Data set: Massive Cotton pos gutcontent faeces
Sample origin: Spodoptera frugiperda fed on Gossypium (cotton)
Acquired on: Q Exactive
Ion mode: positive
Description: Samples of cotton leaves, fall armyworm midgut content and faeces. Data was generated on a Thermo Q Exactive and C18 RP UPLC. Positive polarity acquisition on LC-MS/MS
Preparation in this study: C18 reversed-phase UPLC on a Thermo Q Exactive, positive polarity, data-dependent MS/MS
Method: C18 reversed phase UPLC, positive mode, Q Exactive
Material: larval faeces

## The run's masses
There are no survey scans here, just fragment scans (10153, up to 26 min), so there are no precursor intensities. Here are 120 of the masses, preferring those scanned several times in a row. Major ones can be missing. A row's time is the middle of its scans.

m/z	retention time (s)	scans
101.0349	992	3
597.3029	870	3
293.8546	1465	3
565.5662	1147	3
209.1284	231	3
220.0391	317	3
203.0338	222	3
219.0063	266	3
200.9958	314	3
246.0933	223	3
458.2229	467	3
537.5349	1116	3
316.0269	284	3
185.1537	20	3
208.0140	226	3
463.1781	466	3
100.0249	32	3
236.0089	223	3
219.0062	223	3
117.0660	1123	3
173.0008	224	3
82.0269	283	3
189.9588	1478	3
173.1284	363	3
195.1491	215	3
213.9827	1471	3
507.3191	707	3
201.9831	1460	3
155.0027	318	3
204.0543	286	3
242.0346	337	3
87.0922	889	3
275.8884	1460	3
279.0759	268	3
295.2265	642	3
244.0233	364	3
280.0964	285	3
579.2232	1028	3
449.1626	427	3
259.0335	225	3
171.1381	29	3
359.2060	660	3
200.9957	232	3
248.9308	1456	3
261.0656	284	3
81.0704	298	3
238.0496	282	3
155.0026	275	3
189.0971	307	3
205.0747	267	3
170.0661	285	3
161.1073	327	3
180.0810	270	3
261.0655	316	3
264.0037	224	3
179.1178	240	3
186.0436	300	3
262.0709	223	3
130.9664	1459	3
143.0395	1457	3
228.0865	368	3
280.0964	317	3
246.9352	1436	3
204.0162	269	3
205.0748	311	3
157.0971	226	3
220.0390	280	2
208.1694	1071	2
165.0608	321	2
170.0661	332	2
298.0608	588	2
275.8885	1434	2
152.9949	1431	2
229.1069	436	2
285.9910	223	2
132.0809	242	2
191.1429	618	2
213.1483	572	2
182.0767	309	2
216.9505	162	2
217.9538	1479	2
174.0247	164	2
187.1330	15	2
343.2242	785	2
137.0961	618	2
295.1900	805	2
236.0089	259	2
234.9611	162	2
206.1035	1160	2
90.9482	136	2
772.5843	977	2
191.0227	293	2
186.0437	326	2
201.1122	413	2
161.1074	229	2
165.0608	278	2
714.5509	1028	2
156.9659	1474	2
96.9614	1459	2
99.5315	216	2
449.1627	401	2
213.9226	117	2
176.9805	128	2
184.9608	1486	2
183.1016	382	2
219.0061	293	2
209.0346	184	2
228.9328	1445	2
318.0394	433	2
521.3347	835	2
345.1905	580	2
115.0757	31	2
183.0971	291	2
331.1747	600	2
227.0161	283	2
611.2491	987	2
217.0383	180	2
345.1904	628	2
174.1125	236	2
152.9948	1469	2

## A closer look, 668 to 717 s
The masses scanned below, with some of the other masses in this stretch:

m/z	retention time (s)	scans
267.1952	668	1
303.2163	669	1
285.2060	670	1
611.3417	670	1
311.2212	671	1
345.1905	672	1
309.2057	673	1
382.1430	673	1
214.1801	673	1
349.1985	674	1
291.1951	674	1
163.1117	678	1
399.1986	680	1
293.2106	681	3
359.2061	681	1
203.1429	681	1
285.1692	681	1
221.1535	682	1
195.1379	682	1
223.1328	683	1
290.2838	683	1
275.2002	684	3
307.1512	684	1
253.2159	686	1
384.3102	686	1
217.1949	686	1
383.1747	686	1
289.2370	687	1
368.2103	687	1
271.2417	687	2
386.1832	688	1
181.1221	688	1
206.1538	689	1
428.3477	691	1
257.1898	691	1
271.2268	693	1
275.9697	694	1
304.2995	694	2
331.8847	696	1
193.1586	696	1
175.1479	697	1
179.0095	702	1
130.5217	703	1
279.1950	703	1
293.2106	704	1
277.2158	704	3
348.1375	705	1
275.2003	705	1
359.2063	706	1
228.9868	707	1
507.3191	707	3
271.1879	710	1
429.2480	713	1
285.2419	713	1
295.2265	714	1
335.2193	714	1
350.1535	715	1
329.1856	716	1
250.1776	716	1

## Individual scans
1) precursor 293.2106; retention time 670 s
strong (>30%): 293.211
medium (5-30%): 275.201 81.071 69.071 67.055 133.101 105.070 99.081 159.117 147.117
Composition C18H29O3+; not identified further. Confidence 1.00. Class: Fatty Acyls.

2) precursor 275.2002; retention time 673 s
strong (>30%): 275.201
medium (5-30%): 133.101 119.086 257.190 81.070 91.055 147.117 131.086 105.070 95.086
Composition C18H27O2+; not identified further. Confidence 1.00. Class: Fatty Acyls.

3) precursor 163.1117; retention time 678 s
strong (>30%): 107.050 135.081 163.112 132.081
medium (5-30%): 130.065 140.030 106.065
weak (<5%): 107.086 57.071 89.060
Losses from the precursor: C2H4 to 135.081, C4H8 to 107.050. Tentative composition C11H15O+. Confidence 0.82.

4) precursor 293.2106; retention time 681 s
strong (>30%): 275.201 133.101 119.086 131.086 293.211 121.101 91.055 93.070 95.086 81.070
Assigned ions: 275.201 C18H27O2+, 133.101 C10H13+, 131.086 C10H11+, 121.101 C9H13+, 119.086 C9H11+, 91.055 C7H7+. Composition C18H29O3+; not identified further. Confidence 0.99.

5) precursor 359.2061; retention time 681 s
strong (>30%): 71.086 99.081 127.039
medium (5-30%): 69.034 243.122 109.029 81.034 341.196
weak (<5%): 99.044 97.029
Fragments: 99.081 C6H11O+, 71.086 C5H11+. Composition C18H31O7+; not identified further. Confidence 0.99.

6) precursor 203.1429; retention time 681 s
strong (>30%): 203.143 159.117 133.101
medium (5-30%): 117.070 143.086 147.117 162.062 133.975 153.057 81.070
Composition C14H19O+; not identified further. Confidence 1.00.

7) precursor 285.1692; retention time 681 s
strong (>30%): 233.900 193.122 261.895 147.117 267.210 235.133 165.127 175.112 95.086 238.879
Tentative composition C15H25O5+. Confidence 0.61.

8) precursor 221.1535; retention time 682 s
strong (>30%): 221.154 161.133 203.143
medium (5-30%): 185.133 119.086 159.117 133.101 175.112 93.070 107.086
C14H21O2+; most likely C14H20O2 as [M+H]+. No structure assigned. Confidence 0.83.

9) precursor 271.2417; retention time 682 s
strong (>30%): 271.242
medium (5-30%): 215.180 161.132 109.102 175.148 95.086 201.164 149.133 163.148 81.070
Composition C20H31+; not identified further. Confidence 1.00.

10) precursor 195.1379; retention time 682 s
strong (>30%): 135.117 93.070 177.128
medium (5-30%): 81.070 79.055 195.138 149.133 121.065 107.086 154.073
Composition C12H19O2+; not identified further. Confidence 1.00. Class: Lactones.

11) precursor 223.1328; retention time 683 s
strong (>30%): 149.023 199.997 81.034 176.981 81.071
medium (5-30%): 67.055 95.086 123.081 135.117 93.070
Fragments: 81.071 C6H9+, 81.034 C5H5O+, 67.055 C5H7+. Tentative composition C13H19O3+. Confidence 0.76.

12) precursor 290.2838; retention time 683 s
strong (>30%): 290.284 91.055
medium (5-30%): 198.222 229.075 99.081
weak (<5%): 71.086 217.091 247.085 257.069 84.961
Composition C20H36N+; not identified further. Confidence 0.99. Class: Benzene and substituted derivatives.

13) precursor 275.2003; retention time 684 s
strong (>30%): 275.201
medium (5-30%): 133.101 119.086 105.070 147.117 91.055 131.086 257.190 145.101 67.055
Composition C18H27O2+; not identified further. Confidence 1.00. Class: Fatty Acyls.

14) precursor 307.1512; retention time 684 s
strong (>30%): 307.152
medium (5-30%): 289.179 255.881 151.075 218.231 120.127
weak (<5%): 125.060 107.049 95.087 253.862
Composition C15H24NaO5+; not identified further. This ion alone may not settle the call.

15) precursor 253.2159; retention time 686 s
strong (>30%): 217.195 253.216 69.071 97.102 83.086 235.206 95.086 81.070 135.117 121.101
Composition C16H29O2+; not identified further. Confidence 1.00. Class: Fatty Acyls.

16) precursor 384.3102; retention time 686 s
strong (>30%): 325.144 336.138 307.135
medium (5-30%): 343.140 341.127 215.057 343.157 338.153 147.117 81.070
Fragments: 147.117 C11H15+, 81.070 C6H9+. Tentative composition C22H42NO4+. Some main peaks are unassigned, so the spectrum may be mixed.

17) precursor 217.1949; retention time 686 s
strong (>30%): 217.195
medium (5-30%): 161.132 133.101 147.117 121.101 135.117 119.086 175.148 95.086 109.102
Composition C16H25+; not identified further. Confidence 1.00.

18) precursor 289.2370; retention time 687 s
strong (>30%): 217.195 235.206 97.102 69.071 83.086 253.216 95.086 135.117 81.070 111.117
Losses from the precursor: 2 H2O to 253.216, 3 H2O to 235.206. Fragments: 235.206 C16H27O+, 217.195 C16H25+, 97.102 C7H13+. C16H33O4+; most likely C16H32O4 as [M+H]+. No structure assigned. Confidence 1.00. Class: Fatty Acyls.
Possible structures for C16H32O4 [M+H]+ (probability):
- 10,16-dihydroxyhexadecanoic acid, O=C(O)CCCCCCCCC(O)CCCCCCO (0.13)
- 9,16-dihydroxy-palmitic acid, O=C(O)CCCCCCCC(O)CCCCCCCO (0.05)
- 11,16-dihydroxyhexadecanoic acid, O=C(O)CCCCCCCCCC(O)CCCCCO (0.03)
- not listed (0.79)

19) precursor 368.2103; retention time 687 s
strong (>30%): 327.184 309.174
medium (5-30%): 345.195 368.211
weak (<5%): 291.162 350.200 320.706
Tentative formulas, best first: C16H34NO6S+ 0.35. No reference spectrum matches.

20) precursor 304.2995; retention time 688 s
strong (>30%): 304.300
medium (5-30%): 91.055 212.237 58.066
Assigned product ions: 212.237 C14H30N+, 91.055 C7H7+, 58.066 C3H8N+. [M]+ of C21H38N: Benzododecinium, CCCCCCCCCCCC[N+](C)(C)Cc1ccccc1, or an isomer much like it. Confidence 0.97. Class: Benzene and substituted derivatives.

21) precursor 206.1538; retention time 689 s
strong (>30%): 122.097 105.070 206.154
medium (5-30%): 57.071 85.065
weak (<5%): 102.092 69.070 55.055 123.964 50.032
C13H20NO+; most likely C13H19NO as [M+H]+. No structure assigned. Confidence 0.99. Class: Fatty Acyls.
Possible structures for C13H19NO [M+H]+ (probability):
- N-(2-phenylethyl)pentanamide, CCCCC(=O)NCCc1ccccc1 (0.19)
- 3-methyl-n-(2-phenylethyl)butanamide, CC(C)CC(=O)NCCc1ccccc1 (0.19)
- 2-Methylbutyric acid 2-phenylethylamide, CCC(C)C(=O)NCCc1ccccc1 (0.03)
- not listed (0.59)

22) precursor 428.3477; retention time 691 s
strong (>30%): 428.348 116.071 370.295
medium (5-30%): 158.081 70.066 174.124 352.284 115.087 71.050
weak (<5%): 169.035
Small ions: 174.124 C7H16N3O2+, 116.071 C5H10NO2+, 115.087 C5H11N2O+, 71.050 C4H7O+, 70.066 C4H8N+. No confident formula. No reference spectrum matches.

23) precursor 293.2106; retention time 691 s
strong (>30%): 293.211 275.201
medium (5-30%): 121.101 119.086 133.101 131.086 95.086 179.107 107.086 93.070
Assigned ions: 275.201 C18H27O2+, 133.101 C10H13+, 121.101 C9H13+, 119.086 C9H11+. Composition C18H29O3+; not identified further. Confidence 0.99.

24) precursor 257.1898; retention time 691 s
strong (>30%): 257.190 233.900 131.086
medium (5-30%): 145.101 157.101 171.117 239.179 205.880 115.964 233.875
Assigned product ions: 171.117 C13H15+, 157.101 C12H13+, 145.101 C11H13+, 131.086 C10H11+. Composition C18H25O+; not identified further. Confidence 0.95.
Possible structures (probability):
- CC(C)c1ccc2c(c1)CCC1C(=O)CCCC21C as [M+H]+ (0.04)
- CC(=O)c1c2c(cc3c1CCC3(C)C)C(C)(C)CC2 as [M+H]+ (0.04)
- Cc1ccc2c(c1)CCC1C2(C)CC(O)C(O)C1(C)C as [M+H-H2O]+ (0.03)
- not listed (0.89)

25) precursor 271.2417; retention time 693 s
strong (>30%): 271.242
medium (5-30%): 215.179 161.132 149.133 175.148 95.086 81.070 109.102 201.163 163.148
Composition C20H31+; not identified further. Confidence 1.00.

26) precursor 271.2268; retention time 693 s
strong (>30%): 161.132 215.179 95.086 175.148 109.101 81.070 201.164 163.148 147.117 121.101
Assigned product ions: 175.148 C13H19+, 95.086 C7H11+. Composition C16H31O3+; not identified further. Confidence 0.98.

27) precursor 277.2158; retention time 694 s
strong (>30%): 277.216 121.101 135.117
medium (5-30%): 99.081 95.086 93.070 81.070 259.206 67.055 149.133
Composition C18H29O2+; not identified further. Confidence 1.00. Class: Fatty Acyls.

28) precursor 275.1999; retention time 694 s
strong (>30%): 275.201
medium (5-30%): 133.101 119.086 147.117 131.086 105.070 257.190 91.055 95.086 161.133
Composition C18H27O2+; not identified further. Confidence 1.00. Class: Fatty Acyls.

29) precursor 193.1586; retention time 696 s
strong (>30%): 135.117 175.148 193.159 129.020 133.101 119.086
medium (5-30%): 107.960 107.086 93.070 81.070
Assigned ions: 175.148 C13H19+, 135.117 C10H15+, 133.101 C10H13+, 119.086 C9H11+. Composition C13H21O+; not identified further. Confidence 1.00.
Possible structures for C13H20O [M+H]+ (probability):
- Ionone, CC(=O)C=CC1C(C)=CCCC1(C)C (0.25)
- beta-ionone, CC(=O)C=CC1=C(C)CCCC1(C)C (0.19)
- CC(=O)CCC1=C(C)C=CCC1(C)C (0.09)
- 4-(2,6,6-trimethylcyclohexen-1-yl)buta-1,3-dien-2-ol, C=C(O)C=CC1=C(C)CCCC1(C)C (0.05)
- not listed (0.42)

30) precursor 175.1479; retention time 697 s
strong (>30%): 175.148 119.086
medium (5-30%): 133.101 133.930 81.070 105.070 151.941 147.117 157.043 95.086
Assigned product ions: 133.101 C10H13+, 119.086 C9H11+, 81.070 C6H9+. Composition C13H19+; not identified further. Confidence 1.00.

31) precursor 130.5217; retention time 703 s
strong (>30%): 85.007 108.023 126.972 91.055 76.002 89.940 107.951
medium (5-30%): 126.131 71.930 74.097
No confident formula. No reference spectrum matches.

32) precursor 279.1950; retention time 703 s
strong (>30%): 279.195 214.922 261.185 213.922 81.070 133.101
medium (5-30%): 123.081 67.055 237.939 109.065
Losses from the precursor: H2O to 261.185. Fragments: 261.185 C17H25O2+, 133.101 C10H13+, 123.081 C8H11O+, 81.070 C6H9+. Composition C17H27O3+; not identified further. Confidence 1.00.

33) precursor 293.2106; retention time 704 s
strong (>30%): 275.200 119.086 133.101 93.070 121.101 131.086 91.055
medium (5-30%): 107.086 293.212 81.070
C18H29O3+; most likely C18H28O3 as [M+H]+. No structure assigned. Confidence 0.77.

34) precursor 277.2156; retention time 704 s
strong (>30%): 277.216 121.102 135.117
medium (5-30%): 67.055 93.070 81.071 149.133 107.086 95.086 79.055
Composition C18H29O2+; not identified further. Confidence 1.00. Class: Fatty Acyls.

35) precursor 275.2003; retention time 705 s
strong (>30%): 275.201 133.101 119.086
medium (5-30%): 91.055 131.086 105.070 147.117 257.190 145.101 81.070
Composition C18H27O2+; not identified further. Confidence 1.00. Class: Fatty Acyls.

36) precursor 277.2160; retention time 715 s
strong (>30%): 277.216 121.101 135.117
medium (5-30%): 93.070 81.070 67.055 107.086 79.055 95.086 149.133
Composition C18H29O2+; not identified further. Confidence 1.00. Class: Fatty Acyls.

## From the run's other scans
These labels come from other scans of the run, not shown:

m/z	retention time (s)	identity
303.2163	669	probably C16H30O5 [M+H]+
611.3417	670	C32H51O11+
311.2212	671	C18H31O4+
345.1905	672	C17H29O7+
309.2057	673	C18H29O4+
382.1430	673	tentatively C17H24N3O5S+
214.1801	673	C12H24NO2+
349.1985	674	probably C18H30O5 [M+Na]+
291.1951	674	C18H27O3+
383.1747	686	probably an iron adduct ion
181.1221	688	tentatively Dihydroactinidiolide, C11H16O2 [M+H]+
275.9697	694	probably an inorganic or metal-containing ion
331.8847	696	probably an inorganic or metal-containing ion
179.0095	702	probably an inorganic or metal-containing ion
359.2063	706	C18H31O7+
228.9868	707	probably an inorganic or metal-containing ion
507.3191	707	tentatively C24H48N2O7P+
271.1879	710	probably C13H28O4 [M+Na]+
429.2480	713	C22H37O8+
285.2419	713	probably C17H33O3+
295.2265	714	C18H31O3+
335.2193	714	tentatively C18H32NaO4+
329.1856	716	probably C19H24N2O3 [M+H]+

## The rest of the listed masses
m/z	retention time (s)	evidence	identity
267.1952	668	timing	probably [M+H-2H2O]+ of the molecule that gives 303.2163 (C16H30O5)
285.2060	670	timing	probably [M+H-H2O]+ of the molecule that gives 303.2163 (C16H30O5)
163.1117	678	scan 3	tentatively C11H15O+
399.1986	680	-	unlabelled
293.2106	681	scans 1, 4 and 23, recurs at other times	C18H29O3+ (perhaps background, or a peak's tail)
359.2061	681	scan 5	C18H31O7+
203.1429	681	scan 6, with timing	probably [M+H-H2O]+ of the molecule that gives 221.1535 (C14H20O2)
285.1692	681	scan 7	tentatively C15H25O5+
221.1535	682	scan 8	probably C14H20O2 [M+H]+
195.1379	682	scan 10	C12H19O2+
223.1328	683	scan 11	tentatively C13H19O3+
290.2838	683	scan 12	C20H36N+
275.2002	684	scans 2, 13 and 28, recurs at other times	C18H27O2+ (perhaps background, or a peak's tail)
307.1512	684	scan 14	probably C15H24NaO5+
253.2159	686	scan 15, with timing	probably [M+H-2H2O]+ of the molecule that gives 289.2370 (C16H32O4)
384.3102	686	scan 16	tentatively C22H42NO4+ (the spectrum may be mixed)
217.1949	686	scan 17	C16H25+
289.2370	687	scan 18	probably C16H32O4 [M+H]+
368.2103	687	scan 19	unlabelled
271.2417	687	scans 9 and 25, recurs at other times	C20H31+ (perhaps background, or a peak's tail)
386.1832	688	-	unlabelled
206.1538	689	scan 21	probably C13H19NO [M+H]+
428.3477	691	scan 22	unlabelled
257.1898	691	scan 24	C18H25O+
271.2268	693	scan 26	C16H31O3+
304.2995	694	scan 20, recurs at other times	Benzododecinium or an isomer, C21H38N [M]+, usually a lab contaminant (perhaps background, or a peak's tail)
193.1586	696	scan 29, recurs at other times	C13H21O+ (perhaps background, or a peak's tail)
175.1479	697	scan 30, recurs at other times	C13H19+ (perhaps background, or a peak's tail)
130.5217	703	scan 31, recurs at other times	unlabelled (perhaps background, or a peak's tail)
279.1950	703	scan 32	C17H27O3+
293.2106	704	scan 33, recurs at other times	probably C18H28O3 [M+H]+ (perhaps background, or a peak's tail)
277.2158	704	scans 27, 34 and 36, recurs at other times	C18H29O2+ (perhaps background, or a peak's tail)
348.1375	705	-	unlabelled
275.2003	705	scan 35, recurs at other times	C18H27O2+ (perhaps background, or a peak's tail)
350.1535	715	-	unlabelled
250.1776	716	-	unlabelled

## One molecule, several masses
- At 669 s, 3 masses probably come from one molecule, C16H30O5: 303.2163 [M+H]+, 285.2060 [M+H-H2O]+ and 267.1952 [M+H-2H2O]+.
- At 682 s, 2 masses probably come from one molecule, C14H20O2: 221.1535 [M+H]+ and 203.1429 [M+H-H2O]+.
- At 687 s, 2 masses probably come from one molecule, C16H32O4: 289.2370 [M+H]+ and 253.2159 [M+H-2H2O]+.